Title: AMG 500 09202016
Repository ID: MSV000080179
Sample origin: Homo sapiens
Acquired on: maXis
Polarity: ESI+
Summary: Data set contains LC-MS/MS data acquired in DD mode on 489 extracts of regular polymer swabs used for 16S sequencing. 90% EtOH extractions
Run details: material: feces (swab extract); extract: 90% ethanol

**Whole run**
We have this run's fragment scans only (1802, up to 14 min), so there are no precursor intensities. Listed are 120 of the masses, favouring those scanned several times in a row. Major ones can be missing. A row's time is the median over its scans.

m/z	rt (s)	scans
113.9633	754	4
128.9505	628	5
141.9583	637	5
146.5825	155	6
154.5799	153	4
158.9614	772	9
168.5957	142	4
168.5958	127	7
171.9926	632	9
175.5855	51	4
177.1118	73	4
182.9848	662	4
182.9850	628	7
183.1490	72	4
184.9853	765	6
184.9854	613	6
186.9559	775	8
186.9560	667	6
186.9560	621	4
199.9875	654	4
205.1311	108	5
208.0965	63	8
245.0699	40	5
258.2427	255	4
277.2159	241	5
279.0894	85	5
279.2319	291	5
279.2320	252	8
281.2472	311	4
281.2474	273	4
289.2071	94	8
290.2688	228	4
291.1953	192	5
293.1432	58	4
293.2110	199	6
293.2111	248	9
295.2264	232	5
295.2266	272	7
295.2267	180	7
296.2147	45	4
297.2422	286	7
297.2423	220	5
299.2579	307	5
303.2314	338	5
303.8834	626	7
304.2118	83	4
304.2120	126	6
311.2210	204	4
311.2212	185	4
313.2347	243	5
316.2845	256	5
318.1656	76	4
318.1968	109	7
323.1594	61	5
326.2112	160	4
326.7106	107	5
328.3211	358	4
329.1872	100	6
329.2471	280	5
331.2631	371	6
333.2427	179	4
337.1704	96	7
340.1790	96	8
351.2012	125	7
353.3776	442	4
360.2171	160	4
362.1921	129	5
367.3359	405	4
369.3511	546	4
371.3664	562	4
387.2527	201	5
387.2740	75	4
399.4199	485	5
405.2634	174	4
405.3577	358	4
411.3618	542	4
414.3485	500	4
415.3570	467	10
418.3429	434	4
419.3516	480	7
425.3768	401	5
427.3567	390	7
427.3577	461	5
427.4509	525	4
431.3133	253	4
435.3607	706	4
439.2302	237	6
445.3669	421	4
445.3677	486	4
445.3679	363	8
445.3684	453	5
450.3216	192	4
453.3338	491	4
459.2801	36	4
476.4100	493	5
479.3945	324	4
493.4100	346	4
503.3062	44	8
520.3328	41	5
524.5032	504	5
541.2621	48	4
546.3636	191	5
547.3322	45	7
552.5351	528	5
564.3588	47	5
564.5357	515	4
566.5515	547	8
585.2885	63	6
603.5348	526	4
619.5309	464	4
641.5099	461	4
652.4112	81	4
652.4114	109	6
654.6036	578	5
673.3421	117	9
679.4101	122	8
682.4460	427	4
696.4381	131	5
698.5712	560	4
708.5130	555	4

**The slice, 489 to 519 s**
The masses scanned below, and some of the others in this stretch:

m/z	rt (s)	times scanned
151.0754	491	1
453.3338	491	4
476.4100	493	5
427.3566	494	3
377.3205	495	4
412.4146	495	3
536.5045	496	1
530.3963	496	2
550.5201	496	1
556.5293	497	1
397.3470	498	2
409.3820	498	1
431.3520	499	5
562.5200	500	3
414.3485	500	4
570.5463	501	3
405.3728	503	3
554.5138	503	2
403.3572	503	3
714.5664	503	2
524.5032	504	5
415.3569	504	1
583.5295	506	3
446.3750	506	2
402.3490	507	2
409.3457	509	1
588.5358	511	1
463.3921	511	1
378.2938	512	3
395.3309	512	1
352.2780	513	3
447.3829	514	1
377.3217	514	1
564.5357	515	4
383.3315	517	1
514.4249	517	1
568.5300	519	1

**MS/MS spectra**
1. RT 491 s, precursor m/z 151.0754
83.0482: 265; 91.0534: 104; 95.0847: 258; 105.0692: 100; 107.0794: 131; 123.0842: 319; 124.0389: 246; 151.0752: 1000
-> Likely formula C9H10O2 ([M+H]+, ion C9H11O2+). Confidence 0.96.
Assigned peaks:
- 83.0482 C5H7O+ (C4H4O lost)
- 91.0534 C7H7+ (C2H4O2 lost)
- 95.0847 C7H11+ (C2O2 lost)
- 105.0692 C8H9+ (CH2O2 lost)
- 151.0752 C9H11O2+ precursor

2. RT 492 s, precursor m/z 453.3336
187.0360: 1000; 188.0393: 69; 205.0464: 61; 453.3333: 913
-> Best ion formula, uncertain: C28H46NaO3+. Confidence 0.58.
Assigned peaks:
- 187.0360 C9H8NaO3+
- 453.3333 C28H46NaO3+ precursor
Chance of each structure for C28H46O3 [M+Na]+:
- Cc1c(O)cc2c(c1C=O)OC(C)(CCCC(C)CCCC(C)CCCC(C)C)CC2 (11%)
- Cc1cc(O)c(C=O)c2c1OC(C)(CCCC(C)CCCC(C)CCCC(C)C)CC2 (10%)
- CC(=O)c1c(O)ccc2c1OC(C)(CCCC(C)CCCC(C)CCCC(C)C)CC2 (6%)
- CC(=O)c1cc2c(cc1O)OC(C)(CCCC(C)CCCC(C)CCCC(C)C)CC2 (4%)
- other (69%)

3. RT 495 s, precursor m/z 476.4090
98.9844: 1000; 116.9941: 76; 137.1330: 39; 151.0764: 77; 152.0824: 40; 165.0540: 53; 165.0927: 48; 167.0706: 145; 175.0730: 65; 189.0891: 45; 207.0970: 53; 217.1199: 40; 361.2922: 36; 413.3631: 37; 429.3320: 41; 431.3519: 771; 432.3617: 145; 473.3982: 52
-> Mass differences fit C2H7N to 431.3519. Fragments with one fitting formula: 167.0706 C9H11O3+. Formula: undetermined. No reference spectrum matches.

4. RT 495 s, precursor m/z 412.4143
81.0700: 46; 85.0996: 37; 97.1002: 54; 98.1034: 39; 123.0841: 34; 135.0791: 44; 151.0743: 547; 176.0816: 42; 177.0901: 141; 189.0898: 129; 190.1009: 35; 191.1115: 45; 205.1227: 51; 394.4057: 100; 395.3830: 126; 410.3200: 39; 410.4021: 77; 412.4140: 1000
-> Ion formula C26H54NO2+; adduct and structure open.

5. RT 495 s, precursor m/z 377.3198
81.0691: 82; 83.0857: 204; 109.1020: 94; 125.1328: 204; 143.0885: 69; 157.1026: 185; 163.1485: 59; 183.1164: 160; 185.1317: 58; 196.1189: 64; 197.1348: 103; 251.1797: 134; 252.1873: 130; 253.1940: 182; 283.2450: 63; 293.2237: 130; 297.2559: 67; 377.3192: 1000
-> Best ion formula, uncertain: C28H41+. Confidence 0.88.
Assigned peaks:
- 81.0691 C6H9+
- 83.0857 C6H11+
- 125.1328 C9H17+
- 163.1485 C12H19+
- 183.1164 C14H15+
- 185.1317 C14H17+
- 251.1797 C19H23+
- 252.1873 C19H24+•
- 253.1940 C19H25+
Chance of each structure for C28H44O2 [M+H-2H2O]+:
- 5,6-Epoxyergosterol, CC(C)C(C)C=CC(C)C1CCC2C3=CC4OC45CC(O)CCC5(C)C3CCC21C (15%)
- 1alpha-hydroxyvitamin D2, C=C1C(=CC=C2CCCC3(C)C2CCC3C(C)C=CC(C)C(C)C)CC(O)CC1O (13%)
- CC1=C(C=CC2=CCCC3(C)C2CCC3C(C)C=CC(C)C(C)C)CC(O)CC1O (5%)
- other (67%)

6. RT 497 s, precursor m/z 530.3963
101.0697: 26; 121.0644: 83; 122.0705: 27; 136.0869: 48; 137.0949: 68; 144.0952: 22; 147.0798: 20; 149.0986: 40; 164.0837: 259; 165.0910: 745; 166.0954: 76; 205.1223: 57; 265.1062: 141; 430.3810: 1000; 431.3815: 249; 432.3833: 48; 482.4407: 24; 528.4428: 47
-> Fragments with one fitting formula: 165.0910 C10H13O2+, 121.0644 C8H9O+. Formula: undetermined. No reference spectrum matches.

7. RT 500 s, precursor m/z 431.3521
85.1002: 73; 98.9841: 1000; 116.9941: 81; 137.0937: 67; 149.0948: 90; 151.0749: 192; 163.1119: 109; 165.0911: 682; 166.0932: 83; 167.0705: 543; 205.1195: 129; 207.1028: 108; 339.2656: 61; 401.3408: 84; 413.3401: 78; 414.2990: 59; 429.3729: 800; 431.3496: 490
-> Best ion formula, uncertain: C28H47O3+. This scan alone may not settle the call.

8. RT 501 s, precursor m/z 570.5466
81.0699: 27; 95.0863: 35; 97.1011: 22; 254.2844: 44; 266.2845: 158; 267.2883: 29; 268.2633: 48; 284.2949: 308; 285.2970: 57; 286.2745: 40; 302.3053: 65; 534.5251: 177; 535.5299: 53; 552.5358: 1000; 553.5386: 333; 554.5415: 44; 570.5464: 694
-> Tentatively the lipid Cer 35:0;O3 (C35H71NO4, [M+H]+). Confidence 0.52.
Assigned peaks:
- 254.2844 C17H36N+
- 266.2845 C18H36N+
- 268.2633 C17H34NO+
- 284.2949 C18H38NO+
- 302.3053 C18H40NO2+
- 534.5251 C35H68NO2+ (2 H2O lost)
- 552.5358 C35H70NO3+ (H2O lost)
- 570.5464 C35H72NO4+ precursor

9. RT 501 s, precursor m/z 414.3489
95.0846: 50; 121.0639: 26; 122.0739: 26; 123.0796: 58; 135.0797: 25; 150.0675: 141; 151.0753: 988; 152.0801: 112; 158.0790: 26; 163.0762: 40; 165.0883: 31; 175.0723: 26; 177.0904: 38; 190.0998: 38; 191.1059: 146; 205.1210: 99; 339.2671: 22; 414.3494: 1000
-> Fragments with one fitting formula: 151.0753 C9H11O2+. Ranked ion formulas (unconfirmed): C24H49NO2P+ 0.12. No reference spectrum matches.

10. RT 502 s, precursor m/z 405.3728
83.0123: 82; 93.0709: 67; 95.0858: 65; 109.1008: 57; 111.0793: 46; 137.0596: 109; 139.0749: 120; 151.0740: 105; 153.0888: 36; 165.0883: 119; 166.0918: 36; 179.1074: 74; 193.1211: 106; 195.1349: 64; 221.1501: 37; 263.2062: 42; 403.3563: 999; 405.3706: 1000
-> Ranked ion formulas (unconfirmed): C27H49O2+ 0.73. Assuming C27H49O2+: assigned product ions: 193.1211 C12H17O2+, 139.0749 C8H11O2+, 137.0596 C8H9O2+, 111.0793 C7H11O+, 109.1008 C8H13+, 95.0858 C7H11+, 83.0123 C4H3O2+. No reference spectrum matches.

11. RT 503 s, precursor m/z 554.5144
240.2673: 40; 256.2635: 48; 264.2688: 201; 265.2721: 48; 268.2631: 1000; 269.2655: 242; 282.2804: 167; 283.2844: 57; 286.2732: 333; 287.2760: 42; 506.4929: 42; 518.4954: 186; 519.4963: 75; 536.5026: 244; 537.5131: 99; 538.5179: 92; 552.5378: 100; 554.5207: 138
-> Likely formula C34H67NO4 ([M+H]+, ion C34H68NO4+). Confidence 0.89. Likely class: Sphingolipids.
Assigned peaks:
- 256.2635 C16H34NO+
- 264.2688 C18H34N+
- 268.2631 C17H34NO+
- 286.2732 C17H36NO2+
- 506.4929 C33H64NO2+ (CH4O2 lost)
- 536.5026 C34H66NO3+ (H2O lost)

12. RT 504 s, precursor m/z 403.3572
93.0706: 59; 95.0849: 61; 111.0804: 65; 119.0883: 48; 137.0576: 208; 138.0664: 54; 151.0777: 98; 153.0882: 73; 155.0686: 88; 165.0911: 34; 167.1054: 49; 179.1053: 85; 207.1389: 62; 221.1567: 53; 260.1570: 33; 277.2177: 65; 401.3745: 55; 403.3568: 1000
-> Fragments with one fitting formula: 165.0911 C10H13O2+, 111.0804 C7H11O+, 95.0849 C7H11+. Formula: undetermined. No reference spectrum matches.

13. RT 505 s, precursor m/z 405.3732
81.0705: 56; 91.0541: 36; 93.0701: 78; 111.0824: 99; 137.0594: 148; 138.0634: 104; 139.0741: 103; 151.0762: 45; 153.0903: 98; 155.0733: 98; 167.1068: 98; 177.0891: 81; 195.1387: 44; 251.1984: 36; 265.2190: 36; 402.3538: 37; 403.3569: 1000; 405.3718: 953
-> Ranked ion formulas (unconfirmed): C27H49O2+ 0.52. Assuming C27H49O2+: fragment formulas: 167.1068 C10H15O2+, 153.0903 C9H13O2+, 137.0594 C8H9O2+, 93.0701 C7H9+, 81.0705 C6H9+. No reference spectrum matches.

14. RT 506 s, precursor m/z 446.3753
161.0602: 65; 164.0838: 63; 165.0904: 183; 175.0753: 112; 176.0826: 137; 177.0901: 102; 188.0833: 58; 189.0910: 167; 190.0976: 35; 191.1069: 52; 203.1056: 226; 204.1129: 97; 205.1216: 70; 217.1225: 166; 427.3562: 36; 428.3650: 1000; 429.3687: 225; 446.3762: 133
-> Mass differences fit H2O to 428.3650. Ranked ion formulas (unconfirmed): C25H53NO3P+ 0.18. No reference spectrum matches.

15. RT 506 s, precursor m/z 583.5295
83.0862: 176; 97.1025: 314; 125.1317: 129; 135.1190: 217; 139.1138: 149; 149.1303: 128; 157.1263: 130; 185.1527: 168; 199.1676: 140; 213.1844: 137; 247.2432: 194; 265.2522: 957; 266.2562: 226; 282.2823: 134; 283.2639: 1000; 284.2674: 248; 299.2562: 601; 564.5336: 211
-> Best ion formula, uncertain: C36H71O5+. This scan alone may not settle the call.

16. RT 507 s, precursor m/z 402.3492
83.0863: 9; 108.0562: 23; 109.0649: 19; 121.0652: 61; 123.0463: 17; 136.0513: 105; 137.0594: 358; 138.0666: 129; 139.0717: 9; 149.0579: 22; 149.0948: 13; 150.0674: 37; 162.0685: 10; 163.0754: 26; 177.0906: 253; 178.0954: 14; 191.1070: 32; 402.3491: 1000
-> Fragments with one fitting formula: 121.0652 C8H9O+, 109.0649 C7H9O+. Formula: undetermined. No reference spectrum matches.

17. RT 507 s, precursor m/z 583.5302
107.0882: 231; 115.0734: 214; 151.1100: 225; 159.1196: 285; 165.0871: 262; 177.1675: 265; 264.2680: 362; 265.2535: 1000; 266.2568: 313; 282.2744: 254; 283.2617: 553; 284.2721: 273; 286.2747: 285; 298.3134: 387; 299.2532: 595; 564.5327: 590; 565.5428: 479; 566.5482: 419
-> Ion formula C36H71O5+; adduct and structure open. This scan alone may not settle the call. Some main peaks are unassigned, so the spectrum may be mixed.

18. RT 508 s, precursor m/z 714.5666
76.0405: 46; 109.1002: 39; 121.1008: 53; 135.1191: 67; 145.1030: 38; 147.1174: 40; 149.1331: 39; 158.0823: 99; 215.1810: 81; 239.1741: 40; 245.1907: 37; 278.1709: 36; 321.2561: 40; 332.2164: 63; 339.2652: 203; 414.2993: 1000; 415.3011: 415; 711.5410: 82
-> Best ion formula, uncertain: C44H76NO6+. This scan alone may not settle the call. Confidence 0.90.
Assigned peaks:
- 121.1008 C9H13+
- 147.1174 C11H15+
- 321.2561 C24H33+
- 414.2993 C26H40NO3+

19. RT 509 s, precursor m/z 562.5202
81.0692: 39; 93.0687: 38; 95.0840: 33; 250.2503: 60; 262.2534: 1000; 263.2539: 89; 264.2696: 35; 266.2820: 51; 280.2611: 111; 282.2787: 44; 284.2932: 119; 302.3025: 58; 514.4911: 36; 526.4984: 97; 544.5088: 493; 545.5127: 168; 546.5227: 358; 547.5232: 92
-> Likely formula C36H67NO3 ([M+H]+, ion C36H68NO3+). Confidence 0.82. Likely class: Sphingolipids.
Assigned peaks:
- 262.2534 C18H32N+
- 282.2787 C18H36NO+
- 526.4984 C36H64NO+ (2 H2O lost)
- 544.5088 C36H66NO2+ (H2O lost)

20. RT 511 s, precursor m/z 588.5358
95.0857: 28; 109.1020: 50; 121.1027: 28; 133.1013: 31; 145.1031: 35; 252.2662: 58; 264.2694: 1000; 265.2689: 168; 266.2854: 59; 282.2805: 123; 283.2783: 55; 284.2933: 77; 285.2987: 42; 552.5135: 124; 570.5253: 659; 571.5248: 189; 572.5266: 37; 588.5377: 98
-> Mass differences fit H2O to 570.5253, 2 H2O to 552.5135. Formula: undetermined. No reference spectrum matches.

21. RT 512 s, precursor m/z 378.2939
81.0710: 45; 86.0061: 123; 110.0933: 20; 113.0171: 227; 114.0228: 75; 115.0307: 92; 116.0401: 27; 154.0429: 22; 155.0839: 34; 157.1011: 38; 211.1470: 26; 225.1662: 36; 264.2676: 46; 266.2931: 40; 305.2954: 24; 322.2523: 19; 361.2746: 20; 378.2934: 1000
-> Fragments with one fitting formula: 157.1011 C12H13+. Formula: undetermined. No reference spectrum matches.

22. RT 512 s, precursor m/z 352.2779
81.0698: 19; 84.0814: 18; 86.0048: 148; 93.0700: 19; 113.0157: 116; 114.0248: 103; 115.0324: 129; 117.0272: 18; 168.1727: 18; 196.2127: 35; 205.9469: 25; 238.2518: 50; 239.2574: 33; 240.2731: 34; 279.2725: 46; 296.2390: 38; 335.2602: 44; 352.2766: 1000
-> Fragments with one fitting formula: 93.0700 C7H9+, 81.0698 C6H9+. Formula: undetermined. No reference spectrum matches.

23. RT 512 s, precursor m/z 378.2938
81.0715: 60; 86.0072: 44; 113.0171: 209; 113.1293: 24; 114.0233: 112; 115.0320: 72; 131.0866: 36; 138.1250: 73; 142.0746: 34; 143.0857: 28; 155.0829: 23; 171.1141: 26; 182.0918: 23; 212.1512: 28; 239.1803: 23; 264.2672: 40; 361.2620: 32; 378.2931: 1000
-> Fragments with one fitting formula: 143.0857 C11H11+. Formula: undetermined. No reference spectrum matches.

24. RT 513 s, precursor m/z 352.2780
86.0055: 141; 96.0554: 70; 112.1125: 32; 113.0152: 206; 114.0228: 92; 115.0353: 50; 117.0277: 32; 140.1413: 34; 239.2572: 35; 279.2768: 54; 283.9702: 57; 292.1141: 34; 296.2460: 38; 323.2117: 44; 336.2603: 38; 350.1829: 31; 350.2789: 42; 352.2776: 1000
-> Fragments with one fitting formula: 112.1125 C7H14N+, 96.0554 C4H6N3+. Formula: undetermined. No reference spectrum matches.

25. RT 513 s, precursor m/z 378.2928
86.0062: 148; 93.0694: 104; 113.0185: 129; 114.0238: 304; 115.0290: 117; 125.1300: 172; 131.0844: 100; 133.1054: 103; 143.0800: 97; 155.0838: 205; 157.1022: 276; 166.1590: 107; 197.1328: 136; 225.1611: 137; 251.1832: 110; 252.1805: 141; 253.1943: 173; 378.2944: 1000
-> Fragments with one fitting formula: 166.1590 C11H20N+, 93.0694 C7H9+. Formula: undetermined. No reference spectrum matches.

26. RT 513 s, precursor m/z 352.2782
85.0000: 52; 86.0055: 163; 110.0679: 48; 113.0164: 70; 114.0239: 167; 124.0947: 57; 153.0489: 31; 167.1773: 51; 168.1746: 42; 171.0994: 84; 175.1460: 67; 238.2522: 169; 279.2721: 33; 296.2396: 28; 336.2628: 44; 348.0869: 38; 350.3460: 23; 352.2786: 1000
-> Fragments with one fitting formula: 168.1746 C11H22N+. Ranked ion formulas (unconfirmed): C20H38N3S+ 0.14. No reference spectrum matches.

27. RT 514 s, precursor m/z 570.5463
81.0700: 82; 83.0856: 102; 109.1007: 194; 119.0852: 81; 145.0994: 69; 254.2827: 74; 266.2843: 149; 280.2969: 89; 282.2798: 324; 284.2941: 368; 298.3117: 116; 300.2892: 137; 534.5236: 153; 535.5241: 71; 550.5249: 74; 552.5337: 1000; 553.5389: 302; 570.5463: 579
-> Probably Cer 35:0;O3, C35H71NO4, as [M+H]+. Confidence 0.76.
Assigned peaks:
- 81.0700 C6H9+
- 83.0856 C6H11+
- 109.1007 C8H13+
- 119.0852 C9H11+
- 266.2843 C18H36N+
- 284.2941 C18H38NO+
- 300.2892 C18H38NO2+
- 534.5236 C35H68NO2+ (2 H2O lost)
- 552.5337 C35H70NO3+ (H2O lost)
- 570.5463 C35H72NO4+ precursor

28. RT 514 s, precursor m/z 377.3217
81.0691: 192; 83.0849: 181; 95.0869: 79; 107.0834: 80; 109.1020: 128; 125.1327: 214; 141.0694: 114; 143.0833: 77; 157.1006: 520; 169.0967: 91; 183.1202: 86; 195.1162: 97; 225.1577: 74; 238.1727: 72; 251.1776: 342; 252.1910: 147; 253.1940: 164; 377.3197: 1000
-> Fragments with one fitting formula: 169.0967 C8H13N2O2+, 157.1006 C12H13+, 141.0694 C11H9+, 125.1327 C9H17+, 83.0849 C6H11+. Formula: undetermined. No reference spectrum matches.

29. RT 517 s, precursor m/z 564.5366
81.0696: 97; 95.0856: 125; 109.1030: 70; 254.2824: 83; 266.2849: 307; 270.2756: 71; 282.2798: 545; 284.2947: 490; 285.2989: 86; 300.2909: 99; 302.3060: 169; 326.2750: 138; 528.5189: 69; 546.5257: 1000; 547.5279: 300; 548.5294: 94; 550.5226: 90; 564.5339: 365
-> Ion formula C36H70NO3+; adduct and structure open.

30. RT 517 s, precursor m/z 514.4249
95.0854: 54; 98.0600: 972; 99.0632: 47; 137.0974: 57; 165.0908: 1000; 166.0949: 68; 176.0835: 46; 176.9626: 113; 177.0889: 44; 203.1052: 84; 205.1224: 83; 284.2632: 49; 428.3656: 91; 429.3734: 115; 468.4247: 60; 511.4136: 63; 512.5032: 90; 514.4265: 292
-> Ranked ion formulas (unconfirmed): C33H56NO3+ 0.79. The first would be C33H55NO3 as [M+H]+. Assuming C33H56NO3+: assigned product ions: 429.3734 C29H49O2+, 205.1224 C13H17O2+, 165.0908 C10H13O2+, 98.0600 C5H8NO+, 95.0854 C7H11+. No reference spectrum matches.

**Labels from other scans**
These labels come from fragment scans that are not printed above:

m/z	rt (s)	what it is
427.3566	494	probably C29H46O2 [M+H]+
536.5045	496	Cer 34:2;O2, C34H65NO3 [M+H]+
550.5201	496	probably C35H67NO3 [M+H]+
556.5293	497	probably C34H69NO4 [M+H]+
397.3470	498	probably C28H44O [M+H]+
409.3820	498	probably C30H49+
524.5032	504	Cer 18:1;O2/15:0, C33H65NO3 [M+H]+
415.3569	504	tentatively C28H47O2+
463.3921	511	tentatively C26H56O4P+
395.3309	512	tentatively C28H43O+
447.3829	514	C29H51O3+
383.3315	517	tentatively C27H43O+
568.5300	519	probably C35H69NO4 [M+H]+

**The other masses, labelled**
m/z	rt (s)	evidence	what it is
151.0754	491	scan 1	probably C9H10O2 [M+H]+
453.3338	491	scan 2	tentatively C28H46NaO3+
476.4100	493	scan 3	unassigned
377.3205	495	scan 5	tentatively C28H41+
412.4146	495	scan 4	probably C26H54NO2+
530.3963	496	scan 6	unassigned
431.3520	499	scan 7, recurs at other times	tentatively C28H47O3+ (perhaps background, or a peak's tail)
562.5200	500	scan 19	probably C36H67NO3 [M+H]+
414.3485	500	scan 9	unassigned
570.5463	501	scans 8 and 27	likely Cer 35:0;O3, C35H71NO4 [M+H]+
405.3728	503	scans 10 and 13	unassigned
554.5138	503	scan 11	probably C34H67NO4 [M+H]+
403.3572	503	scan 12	unassigned
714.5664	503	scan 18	tentatively C44H76NO6+
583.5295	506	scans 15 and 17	tentatively C36H71O5+
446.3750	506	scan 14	unassigned
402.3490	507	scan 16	unassigned
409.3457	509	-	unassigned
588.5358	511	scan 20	unassigned
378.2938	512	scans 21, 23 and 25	unassigned
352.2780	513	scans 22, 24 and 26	unassigned
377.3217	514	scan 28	unassigned
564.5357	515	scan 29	probably C36H70NO3+
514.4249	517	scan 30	unassigned